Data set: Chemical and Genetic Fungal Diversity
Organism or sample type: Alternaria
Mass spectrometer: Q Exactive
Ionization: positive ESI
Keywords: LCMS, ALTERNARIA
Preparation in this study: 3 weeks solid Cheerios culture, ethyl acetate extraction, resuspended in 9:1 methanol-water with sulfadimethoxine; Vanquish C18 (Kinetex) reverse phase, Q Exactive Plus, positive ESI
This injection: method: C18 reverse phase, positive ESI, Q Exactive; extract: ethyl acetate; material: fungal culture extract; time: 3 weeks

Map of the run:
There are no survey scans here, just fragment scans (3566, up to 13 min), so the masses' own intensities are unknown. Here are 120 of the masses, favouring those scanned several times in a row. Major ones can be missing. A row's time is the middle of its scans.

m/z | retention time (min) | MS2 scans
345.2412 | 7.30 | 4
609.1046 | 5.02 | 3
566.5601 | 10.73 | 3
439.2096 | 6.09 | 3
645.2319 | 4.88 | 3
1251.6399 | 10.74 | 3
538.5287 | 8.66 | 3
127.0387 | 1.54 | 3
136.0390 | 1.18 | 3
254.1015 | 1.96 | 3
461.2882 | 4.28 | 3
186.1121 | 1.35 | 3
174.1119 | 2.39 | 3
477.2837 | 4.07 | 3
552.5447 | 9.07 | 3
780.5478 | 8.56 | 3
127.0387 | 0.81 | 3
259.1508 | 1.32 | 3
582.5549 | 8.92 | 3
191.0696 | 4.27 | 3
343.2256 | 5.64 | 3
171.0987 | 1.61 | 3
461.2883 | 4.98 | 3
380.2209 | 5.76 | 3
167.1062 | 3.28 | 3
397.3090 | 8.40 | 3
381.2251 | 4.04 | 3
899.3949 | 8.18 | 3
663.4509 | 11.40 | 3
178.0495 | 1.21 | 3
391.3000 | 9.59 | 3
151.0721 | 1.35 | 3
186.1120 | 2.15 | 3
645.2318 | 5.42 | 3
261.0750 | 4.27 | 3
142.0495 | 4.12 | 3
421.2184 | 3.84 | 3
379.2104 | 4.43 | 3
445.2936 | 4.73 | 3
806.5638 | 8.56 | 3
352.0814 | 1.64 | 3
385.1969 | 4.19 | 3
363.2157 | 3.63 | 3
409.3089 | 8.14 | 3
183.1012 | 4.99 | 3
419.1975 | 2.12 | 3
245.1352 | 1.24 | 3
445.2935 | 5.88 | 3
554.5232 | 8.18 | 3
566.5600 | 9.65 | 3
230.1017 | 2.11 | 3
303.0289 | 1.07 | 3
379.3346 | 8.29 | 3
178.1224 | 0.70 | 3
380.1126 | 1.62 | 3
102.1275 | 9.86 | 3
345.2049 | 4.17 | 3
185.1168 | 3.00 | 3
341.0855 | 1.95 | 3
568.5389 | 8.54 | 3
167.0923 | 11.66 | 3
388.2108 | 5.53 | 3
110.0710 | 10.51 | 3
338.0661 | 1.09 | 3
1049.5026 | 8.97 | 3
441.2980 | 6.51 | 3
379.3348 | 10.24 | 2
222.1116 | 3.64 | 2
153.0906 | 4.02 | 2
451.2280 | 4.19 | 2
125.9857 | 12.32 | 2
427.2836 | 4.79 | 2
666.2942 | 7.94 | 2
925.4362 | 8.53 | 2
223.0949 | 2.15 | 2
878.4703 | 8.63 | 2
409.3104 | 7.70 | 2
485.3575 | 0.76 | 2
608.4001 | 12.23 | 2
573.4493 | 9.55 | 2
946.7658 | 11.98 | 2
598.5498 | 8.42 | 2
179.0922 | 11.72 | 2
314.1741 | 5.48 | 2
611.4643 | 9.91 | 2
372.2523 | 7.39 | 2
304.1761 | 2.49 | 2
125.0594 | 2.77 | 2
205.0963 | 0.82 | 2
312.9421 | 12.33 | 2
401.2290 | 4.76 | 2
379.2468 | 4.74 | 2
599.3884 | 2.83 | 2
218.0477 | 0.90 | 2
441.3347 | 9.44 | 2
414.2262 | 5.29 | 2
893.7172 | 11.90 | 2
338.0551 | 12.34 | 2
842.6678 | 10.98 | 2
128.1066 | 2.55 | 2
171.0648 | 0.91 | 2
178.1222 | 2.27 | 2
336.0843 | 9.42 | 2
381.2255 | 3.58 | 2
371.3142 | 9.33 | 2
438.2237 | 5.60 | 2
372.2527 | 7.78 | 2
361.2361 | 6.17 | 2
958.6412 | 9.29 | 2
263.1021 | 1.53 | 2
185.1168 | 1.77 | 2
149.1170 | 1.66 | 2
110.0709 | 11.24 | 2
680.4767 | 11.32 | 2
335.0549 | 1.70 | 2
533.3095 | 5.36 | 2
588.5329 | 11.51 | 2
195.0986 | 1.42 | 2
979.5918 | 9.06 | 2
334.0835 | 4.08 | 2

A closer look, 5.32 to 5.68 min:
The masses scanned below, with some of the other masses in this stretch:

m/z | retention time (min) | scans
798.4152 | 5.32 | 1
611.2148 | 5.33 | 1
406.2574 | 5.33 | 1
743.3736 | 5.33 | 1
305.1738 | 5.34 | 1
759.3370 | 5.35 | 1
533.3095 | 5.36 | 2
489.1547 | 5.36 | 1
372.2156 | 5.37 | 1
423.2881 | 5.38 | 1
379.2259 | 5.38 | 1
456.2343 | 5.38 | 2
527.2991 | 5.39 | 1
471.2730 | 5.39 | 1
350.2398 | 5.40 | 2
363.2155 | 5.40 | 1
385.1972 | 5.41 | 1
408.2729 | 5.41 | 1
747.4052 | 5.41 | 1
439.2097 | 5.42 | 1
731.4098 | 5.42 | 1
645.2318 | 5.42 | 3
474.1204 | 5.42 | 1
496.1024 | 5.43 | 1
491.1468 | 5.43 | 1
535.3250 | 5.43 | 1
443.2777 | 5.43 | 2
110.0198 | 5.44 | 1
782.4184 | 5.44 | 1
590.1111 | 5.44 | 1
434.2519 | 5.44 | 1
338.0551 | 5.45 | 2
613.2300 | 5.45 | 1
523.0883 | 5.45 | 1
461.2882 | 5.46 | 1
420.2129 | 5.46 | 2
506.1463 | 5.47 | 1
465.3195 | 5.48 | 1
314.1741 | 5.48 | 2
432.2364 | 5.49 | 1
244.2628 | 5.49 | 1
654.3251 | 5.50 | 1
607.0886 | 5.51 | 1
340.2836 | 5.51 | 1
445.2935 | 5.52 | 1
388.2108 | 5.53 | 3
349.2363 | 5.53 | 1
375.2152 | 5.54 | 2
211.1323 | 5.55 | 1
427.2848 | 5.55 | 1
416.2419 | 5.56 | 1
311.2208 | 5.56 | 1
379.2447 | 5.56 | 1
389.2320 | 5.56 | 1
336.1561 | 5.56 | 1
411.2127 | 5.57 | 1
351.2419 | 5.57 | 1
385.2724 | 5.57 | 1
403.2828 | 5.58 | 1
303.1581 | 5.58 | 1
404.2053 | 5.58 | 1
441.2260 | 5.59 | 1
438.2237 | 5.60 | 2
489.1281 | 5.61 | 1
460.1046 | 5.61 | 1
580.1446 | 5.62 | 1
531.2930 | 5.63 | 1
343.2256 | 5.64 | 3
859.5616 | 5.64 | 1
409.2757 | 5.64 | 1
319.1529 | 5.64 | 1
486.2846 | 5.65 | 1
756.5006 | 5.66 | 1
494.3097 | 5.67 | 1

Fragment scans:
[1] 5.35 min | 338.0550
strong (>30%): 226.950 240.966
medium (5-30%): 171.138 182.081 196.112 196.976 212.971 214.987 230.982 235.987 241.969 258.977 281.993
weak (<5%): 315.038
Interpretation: Likely inorganic or metal-containing ion. A better scan would help confirm this. Confidence 0.78.

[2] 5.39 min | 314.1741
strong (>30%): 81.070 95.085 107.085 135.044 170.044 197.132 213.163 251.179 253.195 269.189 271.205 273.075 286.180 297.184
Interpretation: Ion formula probably C19H24NO3+. Confidence 0.72.
Assigned peaks:
286.180 C18H24NO2+
213.163 C16H21+
197.132 C15H17+
135.044 C8H7O2+
107.085 C8H11+
95.085 C7H11+
81.070 C6H9+

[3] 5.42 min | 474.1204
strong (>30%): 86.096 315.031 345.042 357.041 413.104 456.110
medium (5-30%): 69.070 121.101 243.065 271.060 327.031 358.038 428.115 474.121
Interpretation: Mass differences fit H2O to 456.110, CH2O2 to 428.115. Formula candidates: C17H25NNaO13+ 0.65; C23H24NO8S+ 0.31. If right, neutral C17H25NO13, [M+Na]+. Assuming C17H25NNaO13+: fragments: 456.110 C17H23NNaO12+, 428.115 C16H23NNaO11+, 413.104 C16H22NaO11+, 358.038 C11H13NNaO11+, 357.041 C12H14NaO11+, 345.042 C11H14NaO11+, 327.031 C11H12NaO10+, 315.031 C10H12NaO10+, 271.060 C15H11O5+, 243.065 C14H11O4+, 86.096 C5H12N+, 69.070 C5H9+. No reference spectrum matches.

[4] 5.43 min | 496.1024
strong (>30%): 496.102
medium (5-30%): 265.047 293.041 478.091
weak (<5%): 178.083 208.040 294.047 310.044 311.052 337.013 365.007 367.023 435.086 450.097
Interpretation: Mass differences fit H2O to 478.091, CH2O2 to 450.097. Formula candidates: C23H23NNaO8S+ 0.85. If right, neutral C23H23NO8S, [M+Na]+. Assuming C23H23NNaO8S+: peaks explained: 478.091 C23H21NNaO7S+, 450.097 C22H21NNaO6S+, 435.086 C22H20NaO6S+, 367.023 C17H12NaO6S+, 365.007 C17H10NaO6S+, 337.013 C16H10NaO5S+, 265.047 C14H10NaO4+, 208.040 C8H11NNaO2S+, 178.083 C8H13NNaO2+. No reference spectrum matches.

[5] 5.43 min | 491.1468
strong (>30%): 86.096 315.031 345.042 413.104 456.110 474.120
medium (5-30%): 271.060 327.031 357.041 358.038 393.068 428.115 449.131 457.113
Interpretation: Likely metal adduct ion. Confidence 0.55.

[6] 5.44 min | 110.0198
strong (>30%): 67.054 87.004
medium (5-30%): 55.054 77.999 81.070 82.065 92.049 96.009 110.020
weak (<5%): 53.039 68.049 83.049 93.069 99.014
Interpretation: No confident formula. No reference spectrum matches.

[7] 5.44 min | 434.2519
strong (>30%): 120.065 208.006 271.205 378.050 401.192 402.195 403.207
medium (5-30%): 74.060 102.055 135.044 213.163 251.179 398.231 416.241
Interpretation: Likely formula C24H35NO6 ([M+H]+, ion C24H36NO6+).

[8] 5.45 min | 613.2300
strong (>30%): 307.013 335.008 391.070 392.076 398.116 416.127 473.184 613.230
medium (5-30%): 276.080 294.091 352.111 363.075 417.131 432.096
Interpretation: Formula candidates: C30H37N4O8S+ 0.10. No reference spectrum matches.

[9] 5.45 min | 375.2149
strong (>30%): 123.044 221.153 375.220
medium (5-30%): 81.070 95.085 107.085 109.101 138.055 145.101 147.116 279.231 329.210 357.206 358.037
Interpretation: Mass differences fit CH2O2 to 329.210. Small ions: 147.116 C11H15+, 145.101 C11H13+, 138.055 C7H8NO2+, 123.044 C7H7O2+, 109.101 C8H13+, 107.085 C8H11+, 95.085 C7H11+, 81.070 C6H9+. No confident formula. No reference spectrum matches.

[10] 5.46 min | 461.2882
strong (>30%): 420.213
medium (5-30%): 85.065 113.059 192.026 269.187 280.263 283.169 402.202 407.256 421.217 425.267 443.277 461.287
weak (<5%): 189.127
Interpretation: Likely formula C27H40O6 ([M+H]+, ion C27H41O6+).

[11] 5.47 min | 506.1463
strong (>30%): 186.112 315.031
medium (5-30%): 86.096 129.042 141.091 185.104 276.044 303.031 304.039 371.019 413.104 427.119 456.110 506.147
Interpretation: Formula candidates: C24H28NO9S+ 0.65. Assuming C24H28NO9S+: peaks explained: 456.110 C23H22NO7S+, 427.119 C23H23O6S+, 413.104 C22H21O6S+, 315.031 C16H11O5S+, 303.031 C15H11O5S+, 186.112 C9H16NO3+, 141.091 C8H13O2+, 86.096 C5H12N+. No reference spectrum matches.

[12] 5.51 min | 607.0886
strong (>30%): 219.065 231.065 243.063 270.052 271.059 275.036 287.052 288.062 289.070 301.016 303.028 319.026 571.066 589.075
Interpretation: Ion formula probably C30H23O12S+. Confidence 0.59.
Assigned peaks:
571.066 C30H19O10S+
319.026 C15H11O6S+
301.016 C15H9O5S+
289.070 C15H13O6+
288.062 C15H12O6+•
287.052 C19H11OS+
275.036 C14H11O4S+
271.059 C15H11O5+
270.052 C15H10O5+•
231.065 C13H11O4+
219.065 C12H11O4+

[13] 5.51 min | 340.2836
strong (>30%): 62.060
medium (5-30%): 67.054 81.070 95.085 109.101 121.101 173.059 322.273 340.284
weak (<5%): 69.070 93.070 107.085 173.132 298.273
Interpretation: Likely formula C20H37NO3 ([M+H]+, ion C20H38NO3+). Confidence 0.83. Likely class: Organonitrogen compounds.
Assigned peaks:
340.284 precursor
322.273 C20H36NO2+
109.101 C8H13+
107.085 C8H11+
95.085 C7H11+
93.070 C7H9+
81.070 C6H9+
67.054 C5H7+
62.060 C2H8NO+

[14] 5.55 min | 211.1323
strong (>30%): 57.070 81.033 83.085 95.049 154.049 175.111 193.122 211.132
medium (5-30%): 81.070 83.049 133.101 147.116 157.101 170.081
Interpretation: Composition C12H19O3+; not identified further. Confidence 1.00.
Assigned peaks:
211.132 precursor
193.122 C12H17O2+
175.111 C12H15O+
157.101 C12H13+
147.116 C11H15+
133.101 C10H13+
95.049 C6H7O+
83.085 C6H11+
83.049 C5H7O+
81.070 C6H9+
81.033 C5H5O+
57.070 C4H9+

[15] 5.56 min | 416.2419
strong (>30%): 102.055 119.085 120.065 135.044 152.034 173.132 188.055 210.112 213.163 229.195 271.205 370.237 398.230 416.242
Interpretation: Likely formula C24H33NO5 ([M+H]+, ion C24H34NO5+). Confidence 0.90.
Assigned peaks:
416.242 precursor
398.230 C24H32NO4+
370.237 C23H32NO3+
271.205 C19H27O+
229.195 C17H25+
213.163 C16H21+
210.112 C11H16NO3+
188.055 C7H10NO5+
173.132 C13H17+
152.034 C7H6NO3+
135.044 C8H7O2+
120.065 C4H10NO3+
119.085 C9H11+
102.055 C4H8NO2+

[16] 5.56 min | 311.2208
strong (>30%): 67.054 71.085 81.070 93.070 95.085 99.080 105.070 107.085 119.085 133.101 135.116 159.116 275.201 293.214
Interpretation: Composition C18H31O4+; not identified further. Confidence 1.00.
Assigned peaks:
275.201 C18H27O2+
159.116 C12H15+
135.116 C10H15+
133.101 C10H13+
119.085 C9H11+
107.085 C8H11+
105.070 C8H9+
99.080 C6H11O+
95.085 C7H11+
93.070 C7H9+
81.070 C6H9+
71.085 C5H11+
67.054 C5H7+

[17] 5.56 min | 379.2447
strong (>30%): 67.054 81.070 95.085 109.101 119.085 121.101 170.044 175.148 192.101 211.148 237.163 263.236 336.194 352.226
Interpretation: Ion formula probably C20H36NaO5+. This ion alone may not settle the call. Confidence 0.69.
Assigned peaks:
263.236 C18H31O+
237.163 C18H21+
175.148 C13H19+
119.085 C9H11+
109.101 C8H13+
95.085 C7H11+
81.070 C6H9+
67.054 C5H7+

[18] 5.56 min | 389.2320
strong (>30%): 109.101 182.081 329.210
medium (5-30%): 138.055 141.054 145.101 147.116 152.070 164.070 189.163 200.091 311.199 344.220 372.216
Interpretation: Likely formula C23H32O5 ([M+H]+, ion C23H33O5+). Confidence 0.82. Likely class: Prenol lipids.
Assigned peaks:
329.210 C21H29O3+
311.199 C21H27O2+
189.163 C14H21+
147.116 C11H15+
145.101 C11H13+
141.054 C7H9O3+
109.101 C8H13+

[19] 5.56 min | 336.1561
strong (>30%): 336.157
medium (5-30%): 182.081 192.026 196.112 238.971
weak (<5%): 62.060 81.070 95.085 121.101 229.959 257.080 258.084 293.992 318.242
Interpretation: Composition C19H23NNaO3+; not identified further. This ion alone may not settle the call.

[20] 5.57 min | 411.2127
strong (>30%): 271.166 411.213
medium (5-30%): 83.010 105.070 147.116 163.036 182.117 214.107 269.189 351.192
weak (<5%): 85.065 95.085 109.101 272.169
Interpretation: Comes out with scan 18, and the two masses fit one molecule, C23H32O5, as [M+H]+ there and [M+Na]+ here. That would make the ion C23H32NaO5+.
Assigned peaks:
411.213 precursor
351.192 C21H28NaO3+
271.166 C16H24NaO2+
269.189 C19H25O+
163.036 C7H8NaO3+
147.116 C11H15+
109.101 C8H13+
105.070 C8H9+
95.085 C7H11+
85.065 C5H9O+
83.010 C2H4NaO2+

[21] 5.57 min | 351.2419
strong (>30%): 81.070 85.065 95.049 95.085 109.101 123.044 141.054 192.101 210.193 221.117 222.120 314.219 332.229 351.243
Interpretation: Small ions: 141.054 C7H9O3+, 123.044 C7H7O2+, 109.101 C8H13+, 95.085 C7H11+, 95.049 C6H7O+, 85.065 C5H9O+, 81.070 C6H9+. No confident formula. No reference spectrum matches.

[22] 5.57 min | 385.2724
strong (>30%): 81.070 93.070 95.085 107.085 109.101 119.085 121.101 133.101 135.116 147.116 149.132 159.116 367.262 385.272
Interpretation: Composition C25H37O3+; not identified further. Confidence 1.00. Likely class: Prenol lipids.
Assigned peaks:
385.272 precursor
367.262 C25H35O2+
159.116 C12H15+
149.132 C11H17+
147.116 C11H15+
135.116 C10H15+
133.101 C10H13+
119.085 C9H11+
109.101 C8H13+
107.085 C8H11+
95.085 C7H11+
93.070 C7H9+
81.070 C6H9+

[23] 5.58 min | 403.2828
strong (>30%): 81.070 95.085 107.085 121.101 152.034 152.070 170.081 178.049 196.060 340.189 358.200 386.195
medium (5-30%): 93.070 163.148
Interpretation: Composition C25H39O4+; not identified further. Confidence 1.00.
Assigned peaks:
163.148 C12H19+
107.085 C8H11+
95.085 C7H11+
93.070 C7H9+
81.070 C6H9+

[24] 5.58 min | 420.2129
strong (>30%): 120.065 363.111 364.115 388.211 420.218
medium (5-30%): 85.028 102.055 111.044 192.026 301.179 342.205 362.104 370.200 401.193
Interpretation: Ion formula probably C24H31NNaO4+. A better scan would help confirm this. Confidence 0.70.
Assigned peaks:
420.218 precursor
370.200 C22H28NO4+
342.205 C21H28NO3+
301.179 C19H25O3+
192.026 C7H7NNaO4+
120.065 C4H10NO3+
111.044 C6H7O2+
102.055 C4H8NO2+
85.028 C4H5O2+

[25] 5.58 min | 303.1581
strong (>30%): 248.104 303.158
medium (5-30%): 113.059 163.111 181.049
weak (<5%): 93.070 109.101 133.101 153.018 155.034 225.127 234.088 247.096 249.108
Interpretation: Composition C18H23O4+; not identified further. Confidence 0.98.
Assigned peaks:
303.158 precursor
248.104 C14H16O4+•
247.096 C14H15O4+
234.088 C13H14O4+•
225.127 C16H17O+
181.049 C9H9O4+
163.111 C11H15O+
155.034 C7H7O4+
153.018 C7H5O4+
133.101 C10H13+
113.059 C6H9O2+
109.101 C8H13+
93.070 C7H9+

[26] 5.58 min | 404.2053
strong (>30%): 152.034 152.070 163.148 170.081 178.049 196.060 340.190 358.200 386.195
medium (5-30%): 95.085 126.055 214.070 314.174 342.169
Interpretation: Likely formula C22H29NO6 ([M+H]+, ion C22H30NO6+). Confidence 0.98.
Assigned peaks:
386.195 C22H28NO5+
358.200 C21H28NO4+
342.169 C20H24NO4+
340.190 C21H26NO3+
314.174 C19H24NO3+
214.070 C9H12NO5+
196.060 C9H10NO4+
178.049 C9H8NO3+
170.081 C8H12NO3+
163.148 C12H19+
152.070 C8H10NO2+
152.034 C7H6NO3+
126.055 C6H8NO2+
95.085 C7H11+

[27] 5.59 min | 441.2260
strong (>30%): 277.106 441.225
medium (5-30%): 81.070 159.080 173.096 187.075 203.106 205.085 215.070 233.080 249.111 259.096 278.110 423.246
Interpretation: Likely formula C26H32O6 ([M+H]+, ion C26H33O6+). Confidence 0.75.
Assigned peaks:
441.225 precursor
277.106 C15H17O5+
259.096 C15H15O4+
249.111 C14H17O4+
233.080 C13H13O4+
215.070 C13H11O3+
205.085 C12H13O3+
203.106 C13H15O2+
187.075 C12H11O2+
173.096 C12H13O+
159.080 C11H11O+
81.070 C6H9+

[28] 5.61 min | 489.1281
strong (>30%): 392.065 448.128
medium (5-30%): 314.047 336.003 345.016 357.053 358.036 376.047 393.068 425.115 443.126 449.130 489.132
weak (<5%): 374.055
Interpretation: Ion formula probably C23H27ClNaO8+. This ion alone may not settle the call. Confidence 0.63.
Assigned peaks:
489.132 precursor
448.128 C23H25ClO7+•
392.065 C19H17ClO7+•
336.003 C15H9ClO7+•

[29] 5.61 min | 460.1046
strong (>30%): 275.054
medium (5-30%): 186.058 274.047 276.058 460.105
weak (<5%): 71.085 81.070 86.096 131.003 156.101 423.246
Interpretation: Formula candidates: C22H22NO8S+ 0.69. Assuming C22H22NO8S+: fragments: 275.054 C14H11O6+, 186.058 C8H12NO2S+, 86.096 C5H12N+. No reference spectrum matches.

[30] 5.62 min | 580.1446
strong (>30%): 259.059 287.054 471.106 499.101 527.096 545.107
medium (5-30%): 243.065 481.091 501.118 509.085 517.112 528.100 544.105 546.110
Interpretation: Likely formula C29H22O12 ([M+NH4]+, ion C29H26NO12+). Confidence 0.99.
Assigned peaks:
545.107 C29H21O11+
527.096 C29H19O10+
517.112 C28H21O10+
509.085 C29H17O9+
501.118 C28H21O9+
499.101 C28H19O9+
481.091 C28H17O8+
471.106 C27H19O8+
287.054 C15H11O6+
259.059 C14H11O5+
243.065 C14H11O4+

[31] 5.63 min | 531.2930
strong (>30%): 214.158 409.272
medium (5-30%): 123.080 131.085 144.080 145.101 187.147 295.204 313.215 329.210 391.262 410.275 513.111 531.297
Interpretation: Ion formula probably C30H43O8+. A better scan would help confirm this. Confidence 0.78.
Assigned peaks:
531.297 precursor
409.272 C27H37O3+
391.262 C27H35O2+
329.210 C21H29O3+
313.215 C21H29O2+
295.204 C21H27O+
187.147 C14H19+
145.101 C11H13+
131.085 C10H11+
123.080 C8H11O+

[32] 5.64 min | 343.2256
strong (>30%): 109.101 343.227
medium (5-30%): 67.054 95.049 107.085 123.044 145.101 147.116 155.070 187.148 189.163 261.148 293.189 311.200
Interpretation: Composition C22H31O3+; not identified further. Confidence 1.00. Likely class: Prenol lipids.
Assigned peaks:
343.227 precursor
311.200 C21H27O2+
293.189 C21H25O+
261.148 C16H21O3+
189.163 C14H21+
187.148 C14H19+
155.070 C8H11O3+
147.116 C11H15+
145.101 C11H13+
123.044 C7H7O2+
109.101 C8H13+
107.085 C8H11+
95.049 C6H7O+
67.054 C5H7+

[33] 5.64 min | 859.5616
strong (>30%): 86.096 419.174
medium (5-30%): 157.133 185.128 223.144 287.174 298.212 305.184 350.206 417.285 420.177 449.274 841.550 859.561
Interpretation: Mass differences fit H2O to 841.550. Small ions: 157.133 C8H17N2O+, 86.096 C5H12N+. Often a marker: 86.096 (leucine or isoleucine immonium); isomers are possible. No confident formula. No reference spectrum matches.

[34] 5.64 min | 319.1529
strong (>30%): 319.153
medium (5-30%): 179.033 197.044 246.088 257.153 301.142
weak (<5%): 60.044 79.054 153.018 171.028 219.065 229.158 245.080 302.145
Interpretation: Likely formula C18H22O5 ([M+H]+, ion C18H23O5+). Confidence 0.94.
Assigned peaks:
319.153 precursor
301.142 C18H21O4+
257.153 C17H21O2+
246.088 C14H14O4+•
245.080 C14H13O4+
229.158 C16H21O+
219.065 C12H11O4+
197.044 C9H9O5+
179.033 C9H7O4+
171.028 C7H7O5+
153.018 C7H5O4+
79.054 C6H7+

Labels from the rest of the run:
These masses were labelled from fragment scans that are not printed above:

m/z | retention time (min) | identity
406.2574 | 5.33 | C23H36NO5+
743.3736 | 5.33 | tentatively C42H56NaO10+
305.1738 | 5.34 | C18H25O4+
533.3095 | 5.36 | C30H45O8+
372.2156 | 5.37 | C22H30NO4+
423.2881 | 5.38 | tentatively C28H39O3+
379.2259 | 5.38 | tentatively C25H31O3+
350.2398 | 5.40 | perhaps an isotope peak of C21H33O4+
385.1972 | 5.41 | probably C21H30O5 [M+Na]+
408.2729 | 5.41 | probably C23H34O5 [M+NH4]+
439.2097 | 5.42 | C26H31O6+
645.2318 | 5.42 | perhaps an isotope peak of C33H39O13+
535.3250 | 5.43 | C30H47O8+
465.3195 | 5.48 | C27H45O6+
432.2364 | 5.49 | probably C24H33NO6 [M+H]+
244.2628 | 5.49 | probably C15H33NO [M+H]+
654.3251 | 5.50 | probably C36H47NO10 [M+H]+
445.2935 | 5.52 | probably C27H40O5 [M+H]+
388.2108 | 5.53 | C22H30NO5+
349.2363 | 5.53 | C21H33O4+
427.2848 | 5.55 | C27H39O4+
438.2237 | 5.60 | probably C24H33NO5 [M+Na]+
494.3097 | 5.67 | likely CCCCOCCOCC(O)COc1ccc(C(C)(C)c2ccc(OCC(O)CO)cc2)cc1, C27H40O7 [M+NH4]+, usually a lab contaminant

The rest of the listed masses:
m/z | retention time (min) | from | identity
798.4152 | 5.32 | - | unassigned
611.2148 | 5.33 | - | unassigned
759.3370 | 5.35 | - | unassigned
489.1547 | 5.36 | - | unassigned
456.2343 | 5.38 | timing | probably [M+Na]+ of the molecule that gives 434.2519 (C24H35NO6)
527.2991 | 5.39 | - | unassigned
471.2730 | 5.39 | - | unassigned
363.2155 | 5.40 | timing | probably [M+H]+ of the molecule that gives 385.1972 (C21H30O5)
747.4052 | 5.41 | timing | probably [2M+Na]+ of the molecule that gives 385.1972 (C21H30O5)
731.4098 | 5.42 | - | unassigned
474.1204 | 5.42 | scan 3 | unassigned
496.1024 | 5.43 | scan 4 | unassigned
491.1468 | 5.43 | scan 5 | probably a metal adduct ion
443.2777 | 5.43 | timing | probably [M+H-H2O]+ of the molecule that gives 461.2882 (C27H40O6)
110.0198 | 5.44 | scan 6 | unassigned
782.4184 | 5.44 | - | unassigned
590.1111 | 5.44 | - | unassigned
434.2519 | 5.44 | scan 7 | probably C24H35NO6 [M+H]+
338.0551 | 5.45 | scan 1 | probably an inorganic or metal-containing ion
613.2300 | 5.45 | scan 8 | unassigned
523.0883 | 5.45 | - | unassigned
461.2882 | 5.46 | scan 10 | probably C27H40O6 [M+H]+
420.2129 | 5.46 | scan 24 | tentatively C24H31NNaO4+
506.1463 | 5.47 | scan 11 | unassigned
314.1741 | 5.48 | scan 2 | tentatively C19H24NO3+
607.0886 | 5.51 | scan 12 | tentatively C30H23O12S+
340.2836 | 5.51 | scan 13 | probably C20H37NO3 [M+H]+
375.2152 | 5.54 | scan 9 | unassigned
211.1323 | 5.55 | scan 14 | C12H19O3+
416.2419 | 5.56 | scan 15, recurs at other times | probably C24H33NO5 [M+H]+ (perhaps background, or a peak's tail)
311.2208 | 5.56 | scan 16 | C18H31O4+
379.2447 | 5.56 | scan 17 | tentatively C20H36NaO5+
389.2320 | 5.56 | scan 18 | probably C23H32O5 [M+H]+
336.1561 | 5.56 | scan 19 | probably C19H23NNaO3+
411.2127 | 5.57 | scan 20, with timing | probably [M+Na]+ of the molecule that gives 389.2320 (C23H32O5)
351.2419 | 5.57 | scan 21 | unassigned
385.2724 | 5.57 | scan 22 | C25H37O3+
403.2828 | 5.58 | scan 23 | C25H39O4+
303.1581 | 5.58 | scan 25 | C18H23O4+
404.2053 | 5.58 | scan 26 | probably C22H29NO6 [M+H]+
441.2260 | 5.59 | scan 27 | probably C26H32O6 [M+H]+
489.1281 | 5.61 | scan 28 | tentatively C23H27ClNaO8+
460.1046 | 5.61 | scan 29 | unassigned
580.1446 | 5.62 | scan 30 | probably C29H22O12 [M+NH4]+
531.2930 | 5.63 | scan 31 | tentatively C30H43O8+
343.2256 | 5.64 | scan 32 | C22H31O3+
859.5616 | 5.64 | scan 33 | unassigned
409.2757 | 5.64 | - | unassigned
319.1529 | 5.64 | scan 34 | probably C18H22O5 [M+H]+
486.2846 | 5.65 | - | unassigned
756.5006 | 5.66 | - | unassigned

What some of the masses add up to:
- At 5.41 min, 3 masses probably come from one molecule, C21H30O5: 385.1972 [M+Na]+, 363.2155 [M+H]+ and 747.4052 [2M+Na]+.
- At 5.44 min, 2 masses probably come from one molecule, C24H35NO6: 434.2519 [M+H]+ and 456.2343 [M+Na]+.
- At 5.46 min, 2 masses probably come from one molecule, C27H40O6: 461.2882 [M+H]+ and 443.2777 [M+H-H2O]+.
- At 5.56 min, 2 masses probably come from one molecule, C23H32O5: 389.2320 [M+H]+ and 411.2127 [M+Na]+.